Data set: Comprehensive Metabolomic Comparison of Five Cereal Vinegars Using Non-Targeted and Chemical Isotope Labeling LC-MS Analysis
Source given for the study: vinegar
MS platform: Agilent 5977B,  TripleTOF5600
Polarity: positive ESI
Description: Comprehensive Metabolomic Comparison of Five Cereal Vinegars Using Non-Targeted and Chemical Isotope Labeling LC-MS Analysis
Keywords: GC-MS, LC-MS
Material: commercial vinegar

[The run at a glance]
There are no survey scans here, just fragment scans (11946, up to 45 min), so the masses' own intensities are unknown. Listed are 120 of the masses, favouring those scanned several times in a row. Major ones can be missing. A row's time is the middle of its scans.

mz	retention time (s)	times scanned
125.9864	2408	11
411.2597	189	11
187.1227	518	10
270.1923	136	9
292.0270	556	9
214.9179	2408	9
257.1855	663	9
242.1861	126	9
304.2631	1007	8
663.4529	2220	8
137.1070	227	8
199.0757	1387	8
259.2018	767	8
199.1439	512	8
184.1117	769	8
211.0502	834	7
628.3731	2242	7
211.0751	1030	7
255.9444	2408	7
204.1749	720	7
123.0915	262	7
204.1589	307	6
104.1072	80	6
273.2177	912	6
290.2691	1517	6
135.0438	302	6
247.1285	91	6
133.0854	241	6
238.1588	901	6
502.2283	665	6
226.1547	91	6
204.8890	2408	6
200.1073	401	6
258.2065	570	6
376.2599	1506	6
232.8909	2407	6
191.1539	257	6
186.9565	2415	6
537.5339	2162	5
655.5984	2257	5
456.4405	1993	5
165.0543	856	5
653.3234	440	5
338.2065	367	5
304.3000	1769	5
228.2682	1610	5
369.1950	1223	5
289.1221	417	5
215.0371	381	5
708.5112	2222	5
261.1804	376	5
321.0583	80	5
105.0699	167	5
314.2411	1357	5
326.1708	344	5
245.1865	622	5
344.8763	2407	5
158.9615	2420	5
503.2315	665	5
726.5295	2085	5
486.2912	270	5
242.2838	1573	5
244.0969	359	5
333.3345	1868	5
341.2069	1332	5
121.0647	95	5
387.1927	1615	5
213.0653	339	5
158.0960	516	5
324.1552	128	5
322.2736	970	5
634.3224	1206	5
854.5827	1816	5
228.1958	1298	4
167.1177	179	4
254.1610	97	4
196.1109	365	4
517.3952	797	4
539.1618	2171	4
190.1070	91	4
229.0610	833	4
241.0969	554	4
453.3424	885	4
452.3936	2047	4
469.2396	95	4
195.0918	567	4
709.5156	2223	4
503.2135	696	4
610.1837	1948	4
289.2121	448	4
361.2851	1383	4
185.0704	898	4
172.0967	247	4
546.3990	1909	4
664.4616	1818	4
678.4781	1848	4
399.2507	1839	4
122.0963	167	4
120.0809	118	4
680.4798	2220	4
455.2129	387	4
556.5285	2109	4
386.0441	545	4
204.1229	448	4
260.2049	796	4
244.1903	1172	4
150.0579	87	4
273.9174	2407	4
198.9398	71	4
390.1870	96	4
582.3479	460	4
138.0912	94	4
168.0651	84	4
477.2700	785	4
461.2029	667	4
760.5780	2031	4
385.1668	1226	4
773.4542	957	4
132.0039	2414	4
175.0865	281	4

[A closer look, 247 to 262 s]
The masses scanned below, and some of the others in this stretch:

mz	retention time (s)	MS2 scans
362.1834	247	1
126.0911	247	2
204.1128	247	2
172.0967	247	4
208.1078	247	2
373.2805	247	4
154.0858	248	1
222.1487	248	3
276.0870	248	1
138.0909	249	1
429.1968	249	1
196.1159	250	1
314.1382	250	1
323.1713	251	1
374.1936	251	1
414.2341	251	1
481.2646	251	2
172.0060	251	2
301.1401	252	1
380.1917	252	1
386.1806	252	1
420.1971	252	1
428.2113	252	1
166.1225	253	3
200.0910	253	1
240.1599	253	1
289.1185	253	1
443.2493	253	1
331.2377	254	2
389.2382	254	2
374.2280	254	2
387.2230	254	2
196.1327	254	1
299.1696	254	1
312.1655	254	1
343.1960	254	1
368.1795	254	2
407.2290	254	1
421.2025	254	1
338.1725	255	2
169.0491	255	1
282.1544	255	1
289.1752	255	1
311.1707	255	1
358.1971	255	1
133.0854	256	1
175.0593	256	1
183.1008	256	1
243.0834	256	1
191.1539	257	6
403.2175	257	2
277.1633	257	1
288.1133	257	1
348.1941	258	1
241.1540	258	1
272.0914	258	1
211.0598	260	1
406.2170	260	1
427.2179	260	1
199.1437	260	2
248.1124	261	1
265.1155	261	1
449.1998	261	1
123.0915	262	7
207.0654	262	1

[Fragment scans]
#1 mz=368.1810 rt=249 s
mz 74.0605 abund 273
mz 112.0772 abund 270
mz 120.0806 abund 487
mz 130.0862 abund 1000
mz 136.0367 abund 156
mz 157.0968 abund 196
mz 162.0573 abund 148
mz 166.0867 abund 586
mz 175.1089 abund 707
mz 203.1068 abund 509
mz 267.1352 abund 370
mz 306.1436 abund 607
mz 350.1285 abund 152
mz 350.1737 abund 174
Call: C17H26N3O6+; most likely C17H25N3O6 as [M+H]+. No structure assigned. Class: Polypeptides.
Possible structures for C17H25N3O6 [M+H]+ (probability): Thr-Thr-Phe, CC(O)C(N)C(=O)NC(C(=O)NC(Cc1ccccc1)C(=O)O)C(C)O, p=0.52 | something else, p=0.48
Peaks: 74.0605 = C3H8NO+ | 120.0806 = C8H10N+ | 130.0862 = C6H12NO2+ | 157.0968 = C7H13N2O2+ | 166.0867 = C9H12NO2+ | 175.1089 = C7H15N2O3+ (loss of C10H11NO3) | 203.1068 = C13H15O2+ (loss of C4H11N3O4) | 267.1352 = C13H19N2O4+ (loss of C4H7NO2) | 306.1436 = C15H20N3O4+ (loss of C2H6O2) | 350.1737 = C17H24N3O5+ (loss of H2O)

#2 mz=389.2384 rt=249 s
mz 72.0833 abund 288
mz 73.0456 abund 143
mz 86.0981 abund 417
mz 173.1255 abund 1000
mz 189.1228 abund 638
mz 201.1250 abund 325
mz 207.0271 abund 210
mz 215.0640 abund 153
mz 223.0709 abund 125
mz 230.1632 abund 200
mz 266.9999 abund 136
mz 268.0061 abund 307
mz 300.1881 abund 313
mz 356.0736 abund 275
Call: Best ion formula, uncertain: C17H33N4O6+.

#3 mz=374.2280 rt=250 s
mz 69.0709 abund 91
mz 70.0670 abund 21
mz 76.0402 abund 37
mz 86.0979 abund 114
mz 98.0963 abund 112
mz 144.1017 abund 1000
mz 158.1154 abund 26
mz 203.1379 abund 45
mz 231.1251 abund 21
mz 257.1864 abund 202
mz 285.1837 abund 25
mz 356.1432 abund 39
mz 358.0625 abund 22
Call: C17H32N3O6+; most likely C17H31N3O6 as [M+H]+. No structure assigned.
Peaks: 69.0709 = C5H9+ | 98.0963 = C6H12N+ | 144.1017 = C7H14NO2+ | 257.1864 = C13H25N2O3+ (loss of C4H7NO3)

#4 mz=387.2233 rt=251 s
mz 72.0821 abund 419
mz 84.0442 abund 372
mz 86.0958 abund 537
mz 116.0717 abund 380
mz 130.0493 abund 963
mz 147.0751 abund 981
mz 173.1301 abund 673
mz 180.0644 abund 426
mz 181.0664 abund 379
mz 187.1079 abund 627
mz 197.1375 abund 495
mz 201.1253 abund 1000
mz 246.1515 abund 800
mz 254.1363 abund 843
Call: Best ion formula, uncertain: C17H31N4O6+.
Possible structures for C17H30N4O6 [M+H]+ (probability): CC(C)C(NC(=O)C(N)C(C)O)C(=O)N1CCCC1C(=O)N(C)CC(=O)O, p=0.08 | CCC(C)C(NC(=O)C(N)CO)C(=O)NC(C)C(=O)N1CCCC1C(=O)O (in silico), p=0.03 | something else, p=0.89
Peaks: 72.0821 = C4H10N+ | 84.0442 = C4H6NO+ | 86.0958 = C5H12N+ | 116.0717 = C5H10NO2+ | 130.0493 = C5H8NO3+ | 173.1301 = C8H17N2O2+ | 181.0664 = C13H9O+ | 187.1079 = C8H15N2O3+ | 201.1253 = C9H17N2O3+ (loss of C8H14N2O3) | 254.1363 = C8H20N3O6+ (loss of C9H11N)

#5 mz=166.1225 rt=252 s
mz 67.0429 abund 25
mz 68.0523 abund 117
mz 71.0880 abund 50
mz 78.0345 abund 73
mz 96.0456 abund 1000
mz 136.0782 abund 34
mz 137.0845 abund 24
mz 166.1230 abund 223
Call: Ion formula C10H16NO+; adduct and structure open.
Peaks: 78.0345 = C5H4N+ (loss of C5H12O) | 96.0456 = C5H6NO+ (loss of C5H10) | 166.1230 = precursor

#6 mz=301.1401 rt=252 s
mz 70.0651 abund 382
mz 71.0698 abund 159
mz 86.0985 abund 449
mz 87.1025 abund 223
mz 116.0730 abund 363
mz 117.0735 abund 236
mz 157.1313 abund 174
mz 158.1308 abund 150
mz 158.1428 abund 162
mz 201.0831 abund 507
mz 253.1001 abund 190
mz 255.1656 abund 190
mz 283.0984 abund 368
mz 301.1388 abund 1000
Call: Fragments with one fitting formula: 70.0651 C4H8N+. Often a marker: 70.0651 (proline immonium); isomers are possible.

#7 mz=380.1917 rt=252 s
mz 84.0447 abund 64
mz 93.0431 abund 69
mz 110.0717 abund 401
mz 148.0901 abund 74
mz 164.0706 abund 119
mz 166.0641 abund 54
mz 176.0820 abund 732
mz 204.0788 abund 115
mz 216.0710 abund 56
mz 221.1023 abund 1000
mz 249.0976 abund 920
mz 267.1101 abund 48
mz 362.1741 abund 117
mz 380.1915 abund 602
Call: Ion formula C17H26N5O5+; adduct and structure open. Class: Polypeptides.
Peaks: 84.0447 = C4H6NO+ | 110.0717 = C5H8N3+ | 164.0706 = C9H10NO2+ | 176.0820 = C9H10N3O+ | 204.0788 = C12H12O3+• | 221.1023 = C10H13N4O2+ (loss of C7H13NO3) | 249.0976 = C11H13N4O3+ (loss of C6H13NO2) | 267.1101 = C11H15N4O4+ (loss of C6H11NO) | 380.1915 = precursor

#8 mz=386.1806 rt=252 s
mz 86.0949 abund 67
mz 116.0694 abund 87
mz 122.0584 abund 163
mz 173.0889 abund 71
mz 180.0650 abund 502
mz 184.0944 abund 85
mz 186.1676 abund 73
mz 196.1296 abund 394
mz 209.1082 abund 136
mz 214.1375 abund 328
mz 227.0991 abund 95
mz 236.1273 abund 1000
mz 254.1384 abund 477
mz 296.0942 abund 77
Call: Best ion formula, uncertain: C18H28NO8+.
Peaks: 180.0650 = C9H10NO3+ | 236.1273 = C13H18NO3+ (loss of C5H10O5) | 254.1384 = C13H20NO4+ (loss of C5H8O4)

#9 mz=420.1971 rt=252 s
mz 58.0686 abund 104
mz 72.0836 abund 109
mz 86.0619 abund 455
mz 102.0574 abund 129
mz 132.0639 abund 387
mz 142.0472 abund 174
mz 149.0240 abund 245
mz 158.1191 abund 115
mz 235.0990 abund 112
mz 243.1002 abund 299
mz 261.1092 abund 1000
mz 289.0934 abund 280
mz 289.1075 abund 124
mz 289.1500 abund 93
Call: Fragments with one fitting formula: 158.1191 C8H16NO2+.

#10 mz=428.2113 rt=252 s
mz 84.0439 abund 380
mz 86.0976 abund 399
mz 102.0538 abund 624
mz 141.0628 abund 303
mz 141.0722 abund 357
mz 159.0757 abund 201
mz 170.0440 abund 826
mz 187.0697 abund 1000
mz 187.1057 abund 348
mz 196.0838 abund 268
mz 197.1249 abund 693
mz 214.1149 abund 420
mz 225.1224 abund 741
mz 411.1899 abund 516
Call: Fragments with one fitting formula: 86.0976 C5H12N+. Often a marker: 86.0976 (leucine or isoleucine immonium); isomers are possible.

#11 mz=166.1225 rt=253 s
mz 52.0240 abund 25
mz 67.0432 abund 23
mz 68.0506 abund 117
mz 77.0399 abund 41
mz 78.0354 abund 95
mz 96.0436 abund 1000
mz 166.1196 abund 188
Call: Ion formula C10H16NO+; adduct and structure open.
Peaks: 68.0506 = C4H6N+ (loss of C6H10O) | 77.0399 = C6H5+ (loss of C4H11NO) | 96.0436 = C5H6NO+ (loss of C5H10)

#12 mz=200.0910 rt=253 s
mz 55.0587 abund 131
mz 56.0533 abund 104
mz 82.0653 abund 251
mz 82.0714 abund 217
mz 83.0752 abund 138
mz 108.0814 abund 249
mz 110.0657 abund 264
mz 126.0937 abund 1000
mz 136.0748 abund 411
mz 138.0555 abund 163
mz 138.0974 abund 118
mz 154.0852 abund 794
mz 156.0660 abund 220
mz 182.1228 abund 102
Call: C9H14NO4+; most likely C9H13NO4 as [M+H]+. No structure assigned.

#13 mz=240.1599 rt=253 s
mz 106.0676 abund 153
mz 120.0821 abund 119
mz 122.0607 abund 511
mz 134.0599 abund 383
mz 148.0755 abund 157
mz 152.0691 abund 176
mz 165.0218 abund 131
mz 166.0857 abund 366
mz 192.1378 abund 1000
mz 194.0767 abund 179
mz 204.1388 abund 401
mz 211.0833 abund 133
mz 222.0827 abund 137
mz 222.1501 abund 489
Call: C13H22NO3+; most likely C13H21NO3 as [M+H]+. No structure assigned.
Peaks: 120.0821 = C8H10N+ (loss of C5H12O3) | 122.0607 = C7H8NO+ (loss of C6H14O2) | 166.0857 = C9H12NO2+ (loss of C4H10O) | 192.1378 = C12H18NO+ (loss of CH4O2) | 204.1388 = C13H18NO+ (loss of 2 H2O) | 222.1501 = C13H20NO2+ (loss of H2O)

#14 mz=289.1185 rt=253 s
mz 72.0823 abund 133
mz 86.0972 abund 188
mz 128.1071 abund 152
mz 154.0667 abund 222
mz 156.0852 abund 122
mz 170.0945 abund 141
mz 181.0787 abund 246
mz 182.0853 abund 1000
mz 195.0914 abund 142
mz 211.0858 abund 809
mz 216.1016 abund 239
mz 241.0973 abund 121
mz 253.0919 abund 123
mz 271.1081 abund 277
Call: C15H17N2O4+; most likely C15H16N2O4 as [M+H]+. No structure assigned.
Possible structures for C15H16N2O4 [M+H]+ (probability): OCC(O)C(O)C(O)c1nccc2c1[nH]c1ccccc12 (in silico), p=0.15 | something else, p=0.85
Peaks: 86.0972 = C5H12N+ | 182.0853 = C12H10N2+• | 195.0914 = C13H11N2+ (loss of C2H6O4) | 211.0858 = C13H11N2O+ (loss of C2H6O3) | 216.1016 = C13H14NO2+ (loss of C2H3NO2) | 241.0973 = C14H13N2O2+ (loss of CH4O2) | 271.1081 = C15H15N2O3+ (loss of H2O)

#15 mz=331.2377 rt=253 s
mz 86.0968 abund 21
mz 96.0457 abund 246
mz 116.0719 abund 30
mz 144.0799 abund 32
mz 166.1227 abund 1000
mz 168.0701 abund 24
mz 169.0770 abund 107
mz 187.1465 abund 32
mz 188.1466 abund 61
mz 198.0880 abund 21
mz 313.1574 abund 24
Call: Best ion formula, uncertain: C20H31N2O2+.
Peaks: 96.0457 = C5H6NO+ | 166.1227 = C10H16NO+ (loss of C10H15NO) | 169.0770 = C11H9N2+

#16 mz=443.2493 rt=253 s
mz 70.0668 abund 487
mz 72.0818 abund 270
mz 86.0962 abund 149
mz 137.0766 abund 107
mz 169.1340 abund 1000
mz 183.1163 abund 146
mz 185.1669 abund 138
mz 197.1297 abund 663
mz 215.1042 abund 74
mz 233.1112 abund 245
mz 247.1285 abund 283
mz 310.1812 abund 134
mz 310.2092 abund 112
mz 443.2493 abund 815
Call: Fragments with one fitting formula: 86.0962 C5H12N+, 72.0818 C4H10N+.

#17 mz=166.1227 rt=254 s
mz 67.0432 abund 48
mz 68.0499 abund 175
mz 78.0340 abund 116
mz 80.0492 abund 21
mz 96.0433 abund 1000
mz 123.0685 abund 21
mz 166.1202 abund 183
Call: Fragments with one fitting formula: 78.0340 C5H4N+, 68.0499 C4H6N+.

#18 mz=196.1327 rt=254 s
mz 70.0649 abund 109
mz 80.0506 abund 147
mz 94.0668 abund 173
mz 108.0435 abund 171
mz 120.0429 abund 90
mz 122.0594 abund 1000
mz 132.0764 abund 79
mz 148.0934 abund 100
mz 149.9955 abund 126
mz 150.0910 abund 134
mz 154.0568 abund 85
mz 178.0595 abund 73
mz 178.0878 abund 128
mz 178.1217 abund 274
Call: Ion formula C11H18NO2+; adduct and structure open.
Peaks: 70.0649 = C4H8N+ (loss of C7H10O2) | 80.0506 = C5H6N+ (loss of C6H12O2) | 108.0435 = C6H6NO+ (loss of C5H12O) | 122.0594 = C7H8NO+ (loss of C4H10O) | 150.0910 = C9H12NO+ (loss of C2H6O)

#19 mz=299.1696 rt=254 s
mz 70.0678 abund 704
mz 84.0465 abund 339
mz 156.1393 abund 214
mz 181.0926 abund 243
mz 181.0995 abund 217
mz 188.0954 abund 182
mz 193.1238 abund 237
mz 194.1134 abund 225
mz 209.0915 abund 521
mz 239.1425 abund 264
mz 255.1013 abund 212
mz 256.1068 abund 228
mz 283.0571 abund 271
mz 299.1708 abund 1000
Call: No annotation.

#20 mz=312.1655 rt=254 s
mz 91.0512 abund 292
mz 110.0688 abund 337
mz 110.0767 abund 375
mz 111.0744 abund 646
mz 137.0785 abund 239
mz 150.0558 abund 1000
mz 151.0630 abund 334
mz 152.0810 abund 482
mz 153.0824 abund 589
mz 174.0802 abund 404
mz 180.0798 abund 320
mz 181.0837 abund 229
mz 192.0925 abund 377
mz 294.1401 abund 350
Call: Unknown.

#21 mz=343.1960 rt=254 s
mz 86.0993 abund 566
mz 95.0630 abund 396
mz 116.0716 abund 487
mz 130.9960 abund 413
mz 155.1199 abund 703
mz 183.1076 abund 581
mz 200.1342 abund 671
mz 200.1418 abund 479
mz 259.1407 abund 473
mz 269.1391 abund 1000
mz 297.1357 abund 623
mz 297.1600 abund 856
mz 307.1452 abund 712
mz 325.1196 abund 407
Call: Best ion formula, uncertain: C15H27N4O5+. This spectrum alone may not be enough to confirm it.

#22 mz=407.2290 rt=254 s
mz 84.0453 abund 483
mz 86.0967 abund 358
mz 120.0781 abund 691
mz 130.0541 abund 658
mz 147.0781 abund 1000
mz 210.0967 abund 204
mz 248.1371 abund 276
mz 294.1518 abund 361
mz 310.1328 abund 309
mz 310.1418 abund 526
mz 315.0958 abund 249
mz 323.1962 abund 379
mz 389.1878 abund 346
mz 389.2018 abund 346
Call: Best ion formula, uncertain: C20H31N4O5+.
Possible structures for C20H30N4O5 [M+H]+ (probability): Phe-Leu-Gln, CC(C)CC(NC(=O)C(N)Cc1ccccc1)C(=O)NC(CCC(N)=O)C(=O)O, p=0.14 | Leu-Phe-Gln, CC(C)CC(N)C(=O)NC(Cc1ccccc1)C(=O)NC(CCC(N)=O)C(=O)O, p=0.11 | Ile-Phe-Gln, CCC(C)C(N)C(=O)NC(Cc1ccccc1)C(=O)NC(CCC(N)=O)C(=O)O, p=0.09 | Phe-Ile-Gln, CCC(C)C(NC(=O)C(N)Cc1ccccc1)C(=O)NC(CCC(N)=O)C(=O)O, p=0.05 | something else, p=0.61
Peaks: 84.0453 = C4H6NO+ | 86.0967 = C5H12N+ | 310.1328 = C18H18N2O3+• | 310.1418 = C14H20N3O5+ (loss of C6H11N) | 323.1962 = C17H27N2O4+ (loss of C3H4N2O)

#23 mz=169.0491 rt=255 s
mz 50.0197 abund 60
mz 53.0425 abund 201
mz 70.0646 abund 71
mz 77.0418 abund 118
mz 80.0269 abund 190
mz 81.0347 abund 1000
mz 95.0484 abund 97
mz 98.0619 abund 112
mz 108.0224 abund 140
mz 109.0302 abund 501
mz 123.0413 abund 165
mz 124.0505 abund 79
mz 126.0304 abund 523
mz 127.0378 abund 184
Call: Fragments with one fitting formula: 81.0347 C5H5O+.

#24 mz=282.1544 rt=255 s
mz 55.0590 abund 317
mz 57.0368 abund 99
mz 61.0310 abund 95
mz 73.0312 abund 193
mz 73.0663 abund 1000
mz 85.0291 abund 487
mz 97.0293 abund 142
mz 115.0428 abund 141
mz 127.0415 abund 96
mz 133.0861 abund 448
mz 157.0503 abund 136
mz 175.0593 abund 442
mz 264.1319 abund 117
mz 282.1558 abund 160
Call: Fragments with one fitting formula: 97.0293 C5H5O2+, 85.0291 C4H5O2+.

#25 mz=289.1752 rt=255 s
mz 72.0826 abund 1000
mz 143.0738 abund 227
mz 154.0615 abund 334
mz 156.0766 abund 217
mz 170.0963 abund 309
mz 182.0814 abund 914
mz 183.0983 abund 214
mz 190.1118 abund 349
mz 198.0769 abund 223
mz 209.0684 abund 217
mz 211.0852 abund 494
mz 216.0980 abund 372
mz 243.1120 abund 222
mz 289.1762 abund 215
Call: Best ion formula, uncertain: C13H25N2O5+. This scan alone may not settle the call.

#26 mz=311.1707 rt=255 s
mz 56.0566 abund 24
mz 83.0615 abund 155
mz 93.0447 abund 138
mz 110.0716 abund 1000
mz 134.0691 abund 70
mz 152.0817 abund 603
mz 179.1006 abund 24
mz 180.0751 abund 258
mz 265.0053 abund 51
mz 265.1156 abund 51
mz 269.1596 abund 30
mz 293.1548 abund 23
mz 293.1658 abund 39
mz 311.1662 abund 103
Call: C14H23N4O4+; most likely C14H22N4O4 as [M+H]+. No structure assigned. Class: Carboxylic acids and derivatives.
Peaks: 83.0615 = C4H7N2+ | 93.0447 = C5H5N2+ | 110.0716 = C5H8N3+ | 152.0817 = C7H10N3O+ (loss of C7H13NO3)

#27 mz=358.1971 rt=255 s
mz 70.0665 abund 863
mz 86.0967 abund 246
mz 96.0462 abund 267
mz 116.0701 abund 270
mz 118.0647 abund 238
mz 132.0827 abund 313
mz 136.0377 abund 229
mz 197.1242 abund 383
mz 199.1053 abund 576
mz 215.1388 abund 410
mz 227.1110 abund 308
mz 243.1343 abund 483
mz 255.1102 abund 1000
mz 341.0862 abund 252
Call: C16H28N3O6+; most likely C16H27N3O6 as [M+H]+. No structure assigned.
Peaks: 86.0967 = C5H12N+ | 116.0701 = C5H10NO2+ | 118.0647 = C8H8N+ | 215.1388 = C10H19N2O3+ (loss of C6H9NO3) | 243.1343 = C11H19N2O4+ (loss of C5H9NO2) | 255.1102 = C12H17NO5+•

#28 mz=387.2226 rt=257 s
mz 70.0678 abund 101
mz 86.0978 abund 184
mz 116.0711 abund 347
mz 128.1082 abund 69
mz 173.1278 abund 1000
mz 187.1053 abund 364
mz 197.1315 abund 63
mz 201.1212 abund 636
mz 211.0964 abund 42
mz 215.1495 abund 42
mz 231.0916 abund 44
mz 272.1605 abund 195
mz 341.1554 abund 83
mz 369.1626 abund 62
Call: C17H31N4O6+; most likely C17H30N4O6 as [M+H]+. No structure assigned. Class: Polypeptides.
Possible structures for C17H30N4O6 [M+H]+ (probability): CC(C)CC(NC(=O)C(N)CO)C(=O)NC(C)C(=O)N1CCCC1C(=O)O (in silico), p=0.07 | CCC(C)C(NC(=O)C(N)CO)C(=O)NC(C)C(=O)N1CCCC1C(=O)O (in silico), p=0.05 | something else, p=0.88
Peaks: 86.0978 = C5H12N+ | 116.0711 = C5H10NO2+ | 128.1082 = C7H14NO+ | 173.1278 = C8H17N2O2+ | 211.0964 = C11H15O4+ (loss of C6H16N4O2) | 215.1495 = C9H19N4O2+ (loss of C8H12O4) | 272.1605 = C12H22N3O4+ (loss of C5H9NO2)

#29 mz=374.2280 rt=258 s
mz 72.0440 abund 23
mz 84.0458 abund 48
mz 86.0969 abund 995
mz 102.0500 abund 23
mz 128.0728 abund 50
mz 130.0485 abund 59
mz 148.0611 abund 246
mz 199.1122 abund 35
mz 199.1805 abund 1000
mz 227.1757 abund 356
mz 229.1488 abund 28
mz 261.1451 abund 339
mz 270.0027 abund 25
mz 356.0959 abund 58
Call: C17H32N3O6+; most likely C17H31N3O6 as [M+H]+. No structure assigned.
Possible structures for C17H31N3O6 [M+H]+ (probability): Ile-Ile-Glu, CCC(C)C(N)C(=O)NC(C(=O)NC(CCC(=O)O)C(=O)O)C(C)CC, p=0.06 | Leu-Leu-Glu, CC(C)CC(N)C(=O)NC(CC(C)C)C(=O)NC(CCC(=O)O)C(=O)O, p=0.06 | Ile-Leu-Glu, CCC(C)C(N)C(=O)NC(CC(C)C)C(=O)NC(CCC(=O)O)C(=O)O, p=0.05 | something else, p=0.83
Peaks: 86.0969 = C5H12N+ | 148.0611 = C5H10NO4+ | 199.1805 = C11H23N2O+ (loss of C6H9NO5) | 227.1757 = C12H23N2O2+ (loss of C5H9NO4) | 261.1451 = C11H21N2O5+ (loss of C6H11NO)

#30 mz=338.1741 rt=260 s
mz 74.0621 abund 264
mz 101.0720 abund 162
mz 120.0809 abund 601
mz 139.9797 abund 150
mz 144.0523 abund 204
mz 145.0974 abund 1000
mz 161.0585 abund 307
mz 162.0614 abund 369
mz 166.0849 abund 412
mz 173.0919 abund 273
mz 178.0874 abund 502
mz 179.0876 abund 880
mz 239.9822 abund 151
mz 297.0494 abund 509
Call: Fragments with one fitting formula: 120.0809 C8H10N+, 101.0720 C4H9N2O+. Often a marker: 120.0809 (phenylalanine immonium); isomers are possible.

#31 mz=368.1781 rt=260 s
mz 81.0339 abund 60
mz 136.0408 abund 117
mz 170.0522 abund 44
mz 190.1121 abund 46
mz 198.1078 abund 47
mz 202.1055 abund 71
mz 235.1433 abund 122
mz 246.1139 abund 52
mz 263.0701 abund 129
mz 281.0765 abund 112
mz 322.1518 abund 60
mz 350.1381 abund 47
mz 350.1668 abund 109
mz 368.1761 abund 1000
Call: Unassigned.

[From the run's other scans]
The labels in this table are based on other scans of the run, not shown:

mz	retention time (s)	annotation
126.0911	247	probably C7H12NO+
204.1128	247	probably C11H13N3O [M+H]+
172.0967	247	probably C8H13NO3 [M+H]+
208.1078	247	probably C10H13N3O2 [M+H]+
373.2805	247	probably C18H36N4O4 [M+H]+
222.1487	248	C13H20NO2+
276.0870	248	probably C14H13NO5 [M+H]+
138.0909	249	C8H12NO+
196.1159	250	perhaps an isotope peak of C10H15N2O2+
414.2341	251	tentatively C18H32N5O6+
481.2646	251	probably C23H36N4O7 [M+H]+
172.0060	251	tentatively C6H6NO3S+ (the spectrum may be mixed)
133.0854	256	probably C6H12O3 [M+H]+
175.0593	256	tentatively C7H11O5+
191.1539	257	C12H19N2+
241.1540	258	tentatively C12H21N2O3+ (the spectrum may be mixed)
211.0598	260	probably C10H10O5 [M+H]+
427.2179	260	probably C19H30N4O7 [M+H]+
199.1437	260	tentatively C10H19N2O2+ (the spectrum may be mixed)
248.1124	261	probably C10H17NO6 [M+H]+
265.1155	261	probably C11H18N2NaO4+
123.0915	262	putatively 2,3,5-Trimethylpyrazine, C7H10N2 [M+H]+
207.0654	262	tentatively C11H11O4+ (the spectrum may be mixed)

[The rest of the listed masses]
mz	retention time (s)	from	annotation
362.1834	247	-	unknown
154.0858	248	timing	probably [M+H-H2O]+ of the molecule that gives 172.0967 (C8H13NO3)
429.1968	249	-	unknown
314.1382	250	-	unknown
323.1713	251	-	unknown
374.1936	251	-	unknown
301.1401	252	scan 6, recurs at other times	unknown (perhaps background, or a peak's tail)
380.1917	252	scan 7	C17H26N5O5+
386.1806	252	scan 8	tentatively C18H28NO8+
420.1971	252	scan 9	unknown
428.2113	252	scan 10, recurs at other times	unknown (perhaps background, or a peak's tail)
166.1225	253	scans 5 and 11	C10H16NO+
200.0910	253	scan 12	probably C9H13NO4 [M+H]+
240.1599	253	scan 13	probably C13H21NO3 [M+H]+
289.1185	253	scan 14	probably C15H16N2O4 [M+H]+
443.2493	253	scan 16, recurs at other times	unknown (perhaps background, or a peak's tail)
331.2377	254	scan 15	tentatively C20H31N2O2+
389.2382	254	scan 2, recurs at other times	tentatively C17H33N4O6+ (perhaps background, or a peak's tail)
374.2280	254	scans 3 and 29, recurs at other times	probably C17H31N3O6 [M+H]+ (perhaps background, or a peak's tail)
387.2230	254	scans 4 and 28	probably C17H30N4O6 [M+H]+
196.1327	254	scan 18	C11H18NO2+
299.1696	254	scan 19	unknown
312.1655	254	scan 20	unknown
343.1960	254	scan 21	tentatively C15H27N4O5+
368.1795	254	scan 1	probably C17H25N3O6 [M+H]+
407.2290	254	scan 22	tentatively C20H31N4O5+
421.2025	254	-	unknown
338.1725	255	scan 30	unknown
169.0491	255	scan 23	unknown
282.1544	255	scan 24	unknown
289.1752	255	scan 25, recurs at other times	tentatively C13H25N2O5+ (perhaps background, or a peak's tail)
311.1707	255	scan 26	probably C14H22N4O4 [M+H]+
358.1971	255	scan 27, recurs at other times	probably C16H27N3O6 [M+H]+ (perhaps background, or a peak's tail)
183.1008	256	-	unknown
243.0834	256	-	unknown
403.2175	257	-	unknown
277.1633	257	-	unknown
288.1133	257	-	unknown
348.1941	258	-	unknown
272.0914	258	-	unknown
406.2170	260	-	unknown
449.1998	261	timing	probably [M+Na]+ of the molecule that gives 427.2179 (C19H30N4O7)

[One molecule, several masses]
- At 247 s, 2 masses probably come from one molecule, C8H13NO3: 172.0967 [M+H]+ and 154.0858 [M+H-H2O]+.
- At 260 s, 2 masses probably come from one molecule, C19H30N4O7: 427.2179 [M+H]+ and 449.1998 [M+Na]+.